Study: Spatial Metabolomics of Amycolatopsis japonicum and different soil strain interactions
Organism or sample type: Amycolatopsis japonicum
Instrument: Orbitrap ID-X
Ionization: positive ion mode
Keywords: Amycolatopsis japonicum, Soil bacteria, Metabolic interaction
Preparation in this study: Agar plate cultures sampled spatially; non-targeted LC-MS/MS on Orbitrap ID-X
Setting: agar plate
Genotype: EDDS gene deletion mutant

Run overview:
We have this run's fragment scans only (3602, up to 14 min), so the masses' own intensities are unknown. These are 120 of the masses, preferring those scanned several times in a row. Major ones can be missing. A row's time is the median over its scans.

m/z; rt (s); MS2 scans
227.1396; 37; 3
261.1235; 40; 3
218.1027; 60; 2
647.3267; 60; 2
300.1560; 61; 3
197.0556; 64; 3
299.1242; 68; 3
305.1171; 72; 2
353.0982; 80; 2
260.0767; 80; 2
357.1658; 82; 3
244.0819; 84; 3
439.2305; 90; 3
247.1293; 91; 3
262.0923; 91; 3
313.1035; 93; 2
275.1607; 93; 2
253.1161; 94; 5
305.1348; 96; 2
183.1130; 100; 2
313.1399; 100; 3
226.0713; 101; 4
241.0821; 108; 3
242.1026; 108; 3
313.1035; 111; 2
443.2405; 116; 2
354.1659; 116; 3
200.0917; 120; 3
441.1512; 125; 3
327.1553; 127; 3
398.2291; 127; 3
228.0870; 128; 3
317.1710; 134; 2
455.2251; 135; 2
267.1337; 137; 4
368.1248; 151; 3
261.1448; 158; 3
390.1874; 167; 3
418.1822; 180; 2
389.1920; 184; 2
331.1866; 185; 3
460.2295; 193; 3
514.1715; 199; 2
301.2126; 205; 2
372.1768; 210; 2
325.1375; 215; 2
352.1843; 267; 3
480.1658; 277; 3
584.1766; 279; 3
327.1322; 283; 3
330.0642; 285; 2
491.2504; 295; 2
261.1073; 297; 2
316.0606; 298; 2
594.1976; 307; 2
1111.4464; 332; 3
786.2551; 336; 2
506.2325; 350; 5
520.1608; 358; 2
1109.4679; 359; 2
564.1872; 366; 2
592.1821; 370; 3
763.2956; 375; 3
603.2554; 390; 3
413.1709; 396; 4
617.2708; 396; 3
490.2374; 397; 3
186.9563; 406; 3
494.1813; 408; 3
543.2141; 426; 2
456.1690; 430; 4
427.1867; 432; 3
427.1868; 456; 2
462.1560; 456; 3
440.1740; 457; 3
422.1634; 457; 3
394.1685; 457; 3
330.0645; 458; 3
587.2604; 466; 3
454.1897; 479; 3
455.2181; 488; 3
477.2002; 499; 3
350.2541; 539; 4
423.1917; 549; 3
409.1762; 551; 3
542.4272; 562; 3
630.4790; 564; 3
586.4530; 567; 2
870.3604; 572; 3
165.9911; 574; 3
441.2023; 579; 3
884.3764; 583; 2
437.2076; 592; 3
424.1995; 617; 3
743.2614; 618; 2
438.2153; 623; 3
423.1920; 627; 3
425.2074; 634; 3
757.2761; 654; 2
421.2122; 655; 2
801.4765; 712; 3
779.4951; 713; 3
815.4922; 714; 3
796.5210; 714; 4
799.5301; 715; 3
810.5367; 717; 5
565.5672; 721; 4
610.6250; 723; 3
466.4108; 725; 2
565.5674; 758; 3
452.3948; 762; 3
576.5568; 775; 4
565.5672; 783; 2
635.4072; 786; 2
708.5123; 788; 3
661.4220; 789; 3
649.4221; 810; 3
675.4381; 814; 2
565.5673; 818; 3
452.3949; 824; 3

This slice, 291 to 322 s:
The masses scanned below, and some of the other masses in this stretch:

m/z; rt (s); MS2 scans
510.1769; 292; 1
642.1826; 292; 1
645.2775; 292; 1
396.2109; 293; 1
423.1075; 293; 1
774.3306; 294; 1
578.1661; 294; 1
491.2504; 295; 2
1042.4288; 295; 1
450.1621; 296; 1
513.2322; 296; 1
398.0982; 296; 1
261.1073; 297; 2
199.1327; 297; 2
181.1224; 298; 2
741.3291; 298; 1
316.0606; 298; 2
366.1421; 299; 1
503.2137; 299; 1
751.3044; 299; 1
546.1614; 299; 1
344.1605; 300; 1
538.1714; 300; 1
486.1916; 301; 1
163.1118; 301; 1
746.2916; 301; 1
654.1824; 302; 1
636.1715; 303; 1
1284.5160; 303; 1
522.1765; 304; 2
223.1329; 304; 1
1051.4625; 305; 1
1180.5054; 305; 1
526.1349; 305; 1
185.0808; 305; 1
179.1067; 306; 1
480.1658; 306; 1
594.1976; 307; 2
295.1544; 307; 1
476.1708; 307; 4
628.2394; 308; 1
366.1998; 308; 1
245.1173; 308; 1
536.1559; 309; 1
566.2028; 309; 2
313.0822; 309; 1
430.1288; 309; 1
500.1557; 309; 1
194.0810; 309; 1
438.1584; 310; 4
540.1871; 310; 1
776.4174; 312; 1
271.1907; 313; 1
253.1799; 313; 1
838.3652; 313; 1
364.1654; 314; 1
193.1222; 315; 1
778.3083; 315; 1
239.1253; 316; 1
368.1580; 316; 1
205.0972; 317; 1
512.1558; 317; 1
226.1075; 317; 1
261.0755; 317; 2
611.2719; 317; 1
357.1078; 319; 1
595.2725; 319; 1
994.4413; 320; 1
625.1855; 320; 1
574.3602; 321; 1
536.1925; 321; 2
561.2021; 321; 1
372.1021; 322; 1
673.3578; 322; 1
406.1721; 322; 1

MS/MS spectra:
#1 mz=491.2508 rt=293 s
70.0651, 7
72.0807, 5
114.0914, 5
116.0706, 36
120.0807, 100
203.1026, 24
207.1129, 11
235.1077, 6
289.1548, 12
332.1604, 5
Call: Likely formula C24H34N4O7 ([M+H]+, ion C24H35N4O7+). Likely class: Polypeptides.
Fragment ions: 70.0651: C4H8N+; 72.0807: C4H10N+; 114.0914: C6H12NO+; 116.0706: C5H10NO2+; 120.0807: C8H10N+; 203.1026: C8H15N2O4+; 207.1129: C11H15N2O2+; 235.1077: C12H15N2O3+; 289.1548: C16H21N2O3+; 332.1604: C17H22N3O4+
Candidates for C24H34N4O7 [M+H]+, with the chance of each: CC(=O)NC(C(=O)NC(Cc1ccccc1)C(=O)NC(CO)C(=O)N1CCCC1C(=O)O)C(C)C (in silico) (18%); other (82%)

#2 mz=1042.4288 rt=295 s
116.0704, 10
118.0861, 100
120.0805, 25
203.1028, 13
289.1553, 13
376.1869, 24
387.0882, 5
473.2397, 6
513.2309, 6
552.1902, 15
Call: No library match. No confident formula. By mass alone: 120.0805 C8H10N+, 118.0861 C5H12NO2+, 116.0704 C5H10NO2+. Commonly read as 120.0805 (phenylalanine immonium), though other structures fit.

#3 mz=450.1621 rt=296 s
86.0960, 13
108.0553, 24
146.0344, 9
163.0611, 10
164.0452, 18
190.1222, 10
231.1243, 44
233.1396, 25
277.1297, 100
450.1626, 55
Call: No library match. Formula candidates: C19H24N5O8+, score 0.35. By mass alone: 146.0344 C7H4N3O+, 108.0553 C5H6N3+, 86.0960 C5H12N+.

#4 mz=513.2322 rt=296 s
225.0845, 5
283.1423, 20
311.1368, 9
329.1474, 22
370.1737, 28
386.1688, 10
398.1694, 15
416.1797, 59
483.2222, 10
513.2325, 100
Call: Comes out with scan 1, and the two masses fit one molecule, C24H34N4O7, as [M+H]+ there and [M+Na]+ here. That would make the ion C24H34N4NaO7+.
Fragment ions: 225.0845: C8H14N2NaO4+; 283.1423: C15H20N2NaO2+; 311.1368: C16H20N2NaO3+; 329.1474: C16H22N2NaO4+; 370.1737: C18H25N3NaO4+; 386.1688: C18H25N3NaO5+; 398.1694: C19H25N3NaO5+; 416.1797: C19H27N3NaO6+ loss of C5H7NO; 483.2222: C23H32N4NaO6+ loss of CH2O; 513.2325: C24H34N4NaO7+ (precursor)

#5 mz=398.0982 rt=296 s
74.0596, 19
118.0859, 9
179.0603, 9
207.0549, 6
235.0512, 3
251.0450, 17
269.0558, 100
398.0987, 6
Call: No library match. Formula candidates: C19H16N3O7+, score 0.66. If right, neutral C19H15N3O7, [M+H]+. Under C19H16N3O7+: assigned ions: 269.0558 C14H9N2O4+, 207.0549 C13H7N2O+, 179.0603 C12H7N2+, 74.0596 C3H8NO+. Mass differences fit C5H7NO3 to 269.0558.

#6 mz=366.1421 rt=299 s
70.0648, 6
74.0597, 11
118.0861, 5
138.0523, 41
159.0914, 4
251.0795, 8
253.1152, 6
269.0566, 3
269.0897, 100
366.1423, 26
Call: Likely formula C18H21N3O4 ([M+Na]+, ion C18H21N3NaO4+). Likely class: Carboxylic acids and derivatives. Another ion of the same compound would help confirm this.
Fragment ions: 70.0648: C4H8N+; 74.0597: C3H8NO+; 118.0861: C5H12NO2+; 138.0523: C5H9NNaO2+; 251.0795: C13H12N2NaO2+; 269.0897: C13H14N2NaO3+ loss of C5H7NO; 366.1423: C18H21N3NaO4+ (precursor)

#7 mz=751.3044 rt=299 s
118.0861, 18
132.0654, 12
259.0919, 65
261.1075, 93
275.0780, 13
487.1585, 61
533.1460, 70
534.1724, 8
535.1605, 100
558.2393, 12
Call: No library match. No confident formula. By mass alone: 132.0654 C5H10NO3+, 118.0861 C5H12NO2+.

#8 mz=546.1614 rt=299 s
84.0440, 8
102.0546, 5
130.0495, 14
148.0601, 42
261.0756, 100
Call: Precursor ion composition C26H28NO12+; no structure assigned.
Fragment ions: 261.0756: C14H13O5+

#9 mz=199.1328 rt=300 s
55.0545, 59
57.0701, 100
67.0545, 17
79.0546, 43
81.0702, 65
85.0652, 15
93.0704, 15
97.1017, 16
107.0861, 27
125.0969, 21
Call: Ion formula C11H19O3+; adduct and structure open.
Fragment ions: 55.0545: C4H7+; 57.0701: C4H9+; 67.0545: C5H7+; 79.0546: C6H7+; 81.0702: C6H9+; 85.0652: C5H9O+; 93.0704: C7H9+; 97.1017: C7H13+; 107.0861: C8H11+ loss of C3H8O3; 125.0969: C8H13O+ loss of C3H6O2

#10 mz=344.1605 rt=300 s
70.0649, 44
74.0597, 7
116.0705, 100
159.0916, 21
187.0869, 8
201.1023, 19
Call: Comes out with scan 6, and the two masses fit one molecule, C18H21N3O4, as [M+Na]+ there and [M+H]+ here. So this ion is probably C18H22N3O4+.
Fragment ions: 70.0649: C4H8N+; 74.0597: C3H8NO+; 116.0705: C5H10NO2+; 159.0916: C10H11N2+; 187.0869: C11H11N2O+; 201.1023: C12H13N2O+
Candidates for C18H21N3O4 [M+H]+, with the chance of each: CC(=O)NC(Cc1c[nH]c2ccccc12)C(=O)N1CCCC1C(=O)O (in silico) (22%); other (78%)

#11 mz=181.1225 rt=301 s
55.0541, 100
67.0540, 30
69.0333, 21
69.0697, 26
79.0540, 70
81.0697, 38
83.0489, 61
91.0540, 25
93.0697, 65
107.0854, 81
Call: Ion formula C11H17O2+; adduct and structure open.
Fragment ions: 55.0541: C4H7+; 67.0540: C5H7+; 69.0333: C4H5O+; 69.0697: C5H9+; 79.0540: C6H7+; 81.0697: C6H9+; 83.0489: C5H7O+ loss of C6H10O; 91.0540: C7H7+ loss of C4H10O2; 93.0697: C7H9+ loss of C4H8O2; 107.0854: C8H11+ loss of C3H6O2

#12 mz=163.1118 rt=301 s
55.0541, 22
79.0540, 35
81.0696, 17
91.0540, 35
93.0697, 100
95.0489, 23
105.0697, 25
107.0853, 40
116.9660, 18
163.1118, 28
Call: Ion formula C11H15O+; adduct and structure open.
Fragment ions: 55.0541: C4H7+; 79.0540: C6H7+ loss of C5H8O; 81.0696: C6H9+ loss of C5H6O; 91.0540: C7H7+ loss of C4H8O; 93.0697: C7H9+ loss of C4H6O; 95.0489: C6H7O+ loss of C5H8; 105.0697: C8H9+ loss of C3H6O; 107.0853: C8H11+ loss of C3H4O; 163.1118: C11H15O+ (precursor)

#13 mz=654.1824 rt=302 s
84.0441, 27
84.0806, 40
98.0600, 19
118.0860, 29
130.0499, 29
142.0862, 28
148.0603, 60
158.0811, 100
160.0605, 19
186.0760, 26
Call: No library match. Formula candidates: C32H32NO14+, score 0.76. Under C32H32NO14+: fragment formulas: 186.0760 C8H12NO4+, 160.0605 C6H10NO4+, 158.0811 C7H12NO3+.

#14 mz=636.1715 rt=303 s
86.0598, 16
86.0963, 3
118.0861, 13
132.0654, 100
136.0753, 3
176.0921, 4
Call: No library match. Formula candidates: C32H30NO13+, score 0.62. Under C32H30NO13+: assigned ions: 176.0921 C7H14NO4+, 132.0654 C5H10NO3+, 118.0861 C5H12NO2+, 86.0598 C4H8NO+.

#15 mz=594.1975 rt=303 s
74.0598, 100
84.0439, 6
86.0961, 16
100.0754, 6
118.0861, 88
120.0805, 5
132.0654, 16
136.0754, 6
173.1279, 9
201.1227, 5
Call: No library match. No confident formula. By mass alone: 136.0754 C8H10NO+, 132.0654 C5H10NO3+, 120.0805 C8H10N+, 118.0861 C5H12NO2+, 100.0754 C5H10NO+, 86.0961 C5H12N+, 84.0439 C4H6NO+, 74.0598 C3H8NO+. Commonly read as 86.0961 (leucine or isoleucine immonium), though other structures fit.

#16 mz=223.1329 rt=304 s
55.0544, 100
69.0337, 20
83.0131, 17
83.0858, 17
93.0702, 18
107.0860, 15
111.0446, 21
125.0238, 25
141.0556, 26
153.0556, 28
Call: Ion formula C13H19O3+; adduct and structure open.
Fragment ions: 55.0544: C4H7+; 69.0337: C4H5O+; 83.0131: C4H3O2+; 83.0858: C6H11+; 93.0702: C7H9+; 107.0860: C8H11+; 111.0446: C6H7O2+; 125.0238: C6H5O3+ loss of C7H14

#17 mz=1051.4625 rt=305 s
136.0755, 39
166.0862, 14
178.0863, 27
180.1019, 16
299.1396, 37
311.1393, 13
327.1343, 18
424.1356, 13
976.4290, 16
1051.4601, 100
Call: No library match. No confident formula. Mass differences fit C2H5NO2 to 976.4290. By mass alone: 166.0862 C9H12NO2+, 136.0755 C8H10NO+. Commonly read as 136.0755 (tyrosine immonium), though other structures fit.

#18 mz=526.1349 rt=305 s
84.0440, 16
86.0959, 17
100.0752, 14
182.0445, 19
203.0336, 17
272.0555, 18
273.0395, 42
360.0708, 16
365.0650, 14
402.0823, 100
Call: Likely formula C26H23NO11 ([M+H]+, ion C26H24NO11+).
Fragment ions: 84.0440: C4H6NO+; 86.0959: C5H12N+; 100.0752: C5H10NO+; 182.0445: C8H8NO4+; 203.0336: C11H7O4+; 272.0555: C14H10NO5+; 273.0395: C14H9O6+; 360.0708: C17H14NO8+; 365.0650: C20H13O7+; 402.0823: C19H16NO9+

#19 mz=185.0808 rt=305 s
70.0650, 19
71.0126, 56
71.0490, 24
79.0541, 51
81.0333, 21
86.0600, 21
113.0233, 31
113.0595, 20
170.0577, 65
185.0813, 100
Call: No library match. No confident formula. By mass alone: 113.0595 C6H9O2+, 113.0233 C5H5O3+, 81.0333 C5H5O+, 79.0541 C6H7+, 71.0490 C4H7O+, 71.0126 C3H3O2+.

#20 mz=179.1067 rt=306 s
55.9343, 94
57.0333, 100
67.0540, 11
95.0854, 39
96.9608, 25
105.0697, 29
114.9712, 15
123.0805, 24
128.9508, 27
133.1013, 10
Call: Ion formula C11H15O2+; adduct and structure open.
Fragment ions: 57.0333: C3H5O+; 67.0540: C5H7+; 95.0854: C7H11+ loss of C4H4O2; 105.0697: C8H9+ loss of C3H6O2; 123.0805: C8H11O+ loss of C3H4O; 133.1013: C10H13+ loss of CH2O2

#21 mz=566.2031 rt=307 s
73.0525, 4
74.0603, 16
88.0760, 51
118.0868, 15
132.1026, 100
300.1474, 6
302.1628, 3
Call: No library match. No confident formula. By mass alone: 88.0760 C4H10NO+, 74.0603 C3H8NO+.

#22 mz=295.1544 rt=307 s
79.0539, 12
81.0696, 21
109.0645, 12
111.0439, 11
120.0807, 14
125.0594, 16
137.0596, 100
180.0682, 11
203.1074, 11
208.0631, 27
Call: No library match. Formula candidates: C16H23O5+, score 0.45. By mass alone: 125.0594 C7H9O2+, 120.0807 C8H10N+, 111.0439 C6H7O2+, 109.0645 C7H9O+, 81.0696 C6H9+, 79.0539 C6H7+.

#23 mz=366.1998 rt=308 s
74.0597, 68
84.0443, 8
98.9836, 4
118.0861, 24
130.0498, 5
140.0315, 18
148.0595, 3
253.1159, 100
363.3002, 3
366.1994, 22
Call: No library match. No confident formula. By mass alone: 130.0498 C5H8NO3+, 118.0861 C5H12NO2+, 84.0443 C4H6NO+, 74.0597 C3H8NO+.

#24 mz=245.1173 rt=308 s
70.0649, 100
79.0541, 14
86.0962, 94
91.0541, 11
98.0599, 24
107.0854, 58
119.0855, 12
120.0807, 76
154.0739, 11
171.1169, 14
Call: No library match. No confident formula. Mass differences fit C2H2O3 to 171.1169. By mass alone: 171.1169 C13H15+, 120.0807 C8H10N+, 119.0855 C9H11+, 107.0854 C8H11+, 98.0599 C5H8NO+, 91.0541 C7H7+, 86.0962 C5H12N+, 79.0541 C6H7+, 70.0649 C4H8N+. Commonly read as 120.0807 (phenylalanine immonium), 86.0962 (leucine or isoleucine immonium), 70.0649 (proline immonium), though other structures fit.

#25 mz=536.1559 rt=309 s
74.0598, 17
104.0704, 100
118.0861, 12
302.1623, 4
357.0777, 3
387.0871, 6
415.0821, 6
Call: Best ion formula, uncertain: C28H26NO10+. Another ion of the same compound would help confirm this.
Fragment ions: 74.0598: C3H8NO+; 104.0704: C4H10NO2+; 118.0861: C5H12NO2+; 387.0871: C23H15O6+; 415.0821: C24H15O7+

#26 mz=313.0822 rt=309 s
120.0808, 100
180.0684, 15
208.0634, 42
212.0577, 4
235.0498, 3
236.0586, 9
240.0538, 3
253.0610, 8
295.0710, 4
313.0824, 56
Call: Likely formula C16H12N2O5 ([M+H]+, ion C16H13N2O5+).

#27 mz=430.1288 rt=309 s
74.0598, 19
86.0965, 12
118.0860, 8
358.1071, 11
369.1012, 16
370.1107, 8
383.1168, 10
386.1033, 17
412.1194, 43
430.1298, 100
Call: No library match. No confident formula. By mass alone: 118.0860 C5H12NO2+, 86.0965 C5H12N+, 74.0598 C3H8NO+. Commonly read as 86.0965 (leucine or isoleucine immonium), though other structures fit.

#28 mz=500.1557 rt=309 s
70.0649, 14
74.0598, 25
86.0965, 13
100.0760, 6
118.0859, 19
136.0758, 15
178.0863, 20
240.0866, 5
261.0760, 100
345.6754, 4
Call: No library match. No confident formula. By mass alone: 136.0758 C8H10NO+, 118.0859 C5H12NO2+, 100.0760 C5H10NO+, 86.0965 C5H12N+, 74.0598 C3H8NO+, 70.0649 C4H8N+.

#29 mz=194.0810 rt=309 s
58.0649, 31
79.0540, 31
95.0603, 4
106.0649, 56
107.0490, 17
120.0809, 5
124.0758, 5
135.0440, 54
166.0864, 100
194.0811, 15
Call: Likely formula C10H11NO3 ([M+H]+, ion C10H12NO3+). Likely class: Carboxylic acids and derivatives.
Fragment ions: 58.0649: C3H8N+; 79.0540: C6H7+; 106.0649: C7H8N+ loss of C3H4O3; 107.0490: C7H7O+ loss of C3H5NO2; 120.0809: C8H10N+ loss of C2H2O3; 124.0758: C7H10NO+ loss of C3H2O2; 135.0440: C8H7O2+ loss of C2H5NO; 166.0864: C9H12NO2+ loss of CO; 194.0811: C10H12NO3+ (precursor)
Candidates for C10H11NO3 [M+H]+, with the chance of each: N-acetyl-alpha-phenylglycine, CC(=O)NC(C(=O)O)c1ccccc1 (50%); other (50%)

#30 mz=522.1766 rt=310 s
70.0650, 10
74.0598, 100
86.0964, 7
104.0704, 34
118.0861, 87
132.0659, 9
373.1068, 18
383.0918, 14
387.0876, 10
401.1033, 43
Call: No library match. No confident formula. By mass alone: 132.0659 C5H10NO3+, 118.0861 C5H12NO2+, 104.0704 C4H10NO2+, 86.0964 C5H12N+, 74.0598 C3H8NO+, 70.0650 C4H8N+.

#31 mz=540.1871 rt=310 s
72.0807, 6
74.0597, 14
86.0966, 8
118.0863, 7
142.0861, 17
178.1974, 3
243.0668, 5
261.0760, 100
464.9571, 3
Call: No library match. Formula candidates: C28H30NO10+, score 0.87. By mass alone: 142.0861 C7H12NO2+, 118.0863 C5H12NO2+, 86.0966 C5H12N+, 74.0597 C3H8NO+, 72.0807 C4H10N+.

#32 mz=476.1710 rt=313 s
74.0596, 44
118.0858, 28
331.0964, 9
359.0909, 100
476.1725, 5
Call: Best ion formula, uncertain: C27H26NO7+.
Fragment ions: 74.0596: C3H8NO+; 118.0858: C5H12NO2+; 331.0964: C21H15O4+; 359.0909: C22H15O5+; 476.1725: C27H26NO7+ (precursor)
Candidates for C27H25NO7 [M+H]+, with the chance of each: CNC1CC(c2c(O)c3c(c4c(O)cc(C)cc24)C(=O)c2cccc(C=O)c2C3=O)OC(C)C1O (in silico) (12%); CNC1C(O)C(C)OC(c2cccc3c(O)c4c(=O)oc5ccc(C)c6c5c4c(c23)CC6=O)C1O (in silico) (3%); other (85%)

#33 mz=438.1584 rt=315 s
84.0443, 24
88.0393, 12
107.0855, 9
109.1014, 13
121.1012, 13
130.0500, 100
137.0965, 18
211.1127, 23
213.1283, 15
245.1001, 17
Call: Likely formula C21H27NO7S ([M+H]+, ion C21H28NO7S+). Likely class: Carboxylic acids and derivatives.
Fragment ions: 84.0443: C4H6NO+; 88.0393: C3H6NO2+; 107.0855: C8H11+; 109.1014: C8H13+; 121.1012: C9H13+; 130.0500: C5H8NO3+; 137.0965: C9H13O+; 211.1127: C15H15O+; 213.1283: C15H17O+; 245.1001: C15H17OS+

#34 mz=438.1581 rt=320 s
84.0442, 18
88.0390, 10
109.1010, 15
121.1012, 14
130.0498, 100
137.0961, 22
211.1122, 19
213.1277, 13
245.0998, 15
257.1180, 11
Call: Likely formula C21H27NO7S ([M+H]+, ion C21H28NO7S+). Likely class: Carboxylic acids and derivatives.
Fragment ions: 84.0442: C4H6NO+; 88.0390: C3H6NO2+; 109.1010: C8H13+; 121.1012: C9H13+; 130.0498: C5H8NO3+; 137.0961: C9H13O+; 211.1122: C15H15O+; 213.1277: C15H17O+; 245.0998: C15H17OS+; 257.1180: C16H17O3+

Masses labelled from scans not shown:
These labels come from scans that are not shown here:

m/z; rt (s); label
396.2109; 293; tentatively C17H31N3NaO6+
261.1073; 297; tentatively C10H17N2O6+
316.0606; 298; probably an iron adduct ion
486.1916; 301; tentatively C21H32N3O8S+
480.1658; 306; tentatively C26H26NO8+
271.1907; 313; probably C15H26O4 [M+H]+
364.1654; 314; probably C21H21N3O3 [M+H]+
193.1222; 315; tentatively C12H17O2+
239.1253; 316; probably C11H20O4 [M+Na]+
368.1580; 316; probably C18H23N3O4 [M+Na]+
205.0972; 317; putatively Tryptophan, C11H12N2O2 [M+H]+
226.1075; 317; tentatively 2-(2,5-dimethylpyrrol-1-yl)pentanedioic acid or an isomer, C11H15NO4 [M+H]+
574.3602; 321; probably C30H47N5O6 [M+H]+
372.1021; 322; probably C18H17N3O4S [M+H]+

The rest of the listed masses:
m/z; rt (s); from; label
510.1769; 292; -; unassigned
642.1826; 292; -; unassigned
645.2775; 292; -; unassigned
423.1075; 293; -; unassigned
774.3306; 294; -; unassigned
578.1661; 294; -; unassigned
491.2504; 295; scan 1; probably C24H34N4O7 [M+H]+
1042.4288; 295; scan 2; unassigned
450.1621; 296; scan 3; unassigned
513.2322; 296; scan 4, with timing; probably [M+Na]+ of the molecule that gives 491.2504 (C24H34N4O7)
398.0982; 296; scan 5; unassigned
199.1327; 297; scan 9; C11H19O3+
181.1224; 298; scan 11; C11H17O2+
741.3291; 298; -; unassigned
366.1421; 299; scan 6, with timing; probably [M+Na]+ of the molecule that gives 344.1605 (C18H21N3O4)
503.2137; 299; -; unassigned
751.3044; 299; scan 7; unassigned
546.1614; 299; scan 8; C26H28NO12+
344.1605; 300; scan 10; probably C18H21N3O4 [M+H]+
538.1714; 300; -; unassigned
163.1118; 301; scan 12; C11H15O+
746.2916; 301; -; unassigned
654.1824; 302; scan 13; unassigned
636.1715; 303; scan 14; unassigned
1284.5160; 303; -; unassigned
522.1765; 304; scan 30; unassigned
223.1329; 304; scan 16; C13H19O3+
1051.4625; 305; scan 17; unassigned
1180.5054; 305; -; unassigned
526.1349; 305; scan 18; probably C26H23NO11 [M+H]+
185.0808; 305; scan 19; unassigned
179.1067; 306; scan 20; C11H15O2+
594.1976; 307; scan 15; unassigned
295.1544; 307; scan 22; unassigned
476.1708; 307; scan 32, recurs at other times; tentatively C27H26NO7+ (perhaps background, or a peak's tail)
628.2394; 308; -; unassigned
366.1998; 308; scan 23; unassigned
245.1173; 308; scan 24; unassigned
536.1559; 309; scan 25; tentatively C28H26NO10+
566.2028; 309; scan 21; unassigned
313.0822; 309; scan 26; probably C16H12N2O5 [M+H]+
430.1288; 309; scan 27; unassigned
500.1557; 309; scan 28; unassigned
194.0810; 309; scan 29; probably C10H11NO3 [M+H]+
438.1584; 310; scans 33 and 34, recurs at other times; probably C21H27NO7S [M+H]+ (perhaps background, or a peak's tail)
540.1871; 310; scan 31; unassigned
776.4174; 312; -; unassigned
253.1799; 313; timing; probably [M+H-H2O]+ of the molecule that gives 271.1907 (C15H26O4)
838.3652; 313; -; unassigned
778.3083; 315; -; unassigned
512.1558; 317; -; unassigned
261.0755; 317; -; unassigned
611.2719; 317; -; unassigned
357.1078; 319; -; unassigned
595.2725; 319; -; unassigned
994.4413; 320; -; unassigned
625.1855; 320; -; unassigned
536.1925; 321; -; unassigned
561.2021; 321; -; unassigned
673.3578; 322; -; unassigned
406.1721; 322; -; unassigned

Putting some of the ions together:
- At 295 s, 2 masses probably come from one molecule, C24H34N4O7: 491.2504 [M+H]+ and 513.2322 [M+Na]+.
- At 300 s, 2 masses probably come from one molecule, C18H21N3O4: 344.1605 [M+H]+ and 366.1421 [M+Na]+.
- At 313 s, 2 masses probably come from one molecule, C15H26O4: 271.1907 [M+H]+ and 253.1799 [M+H-H2O]+.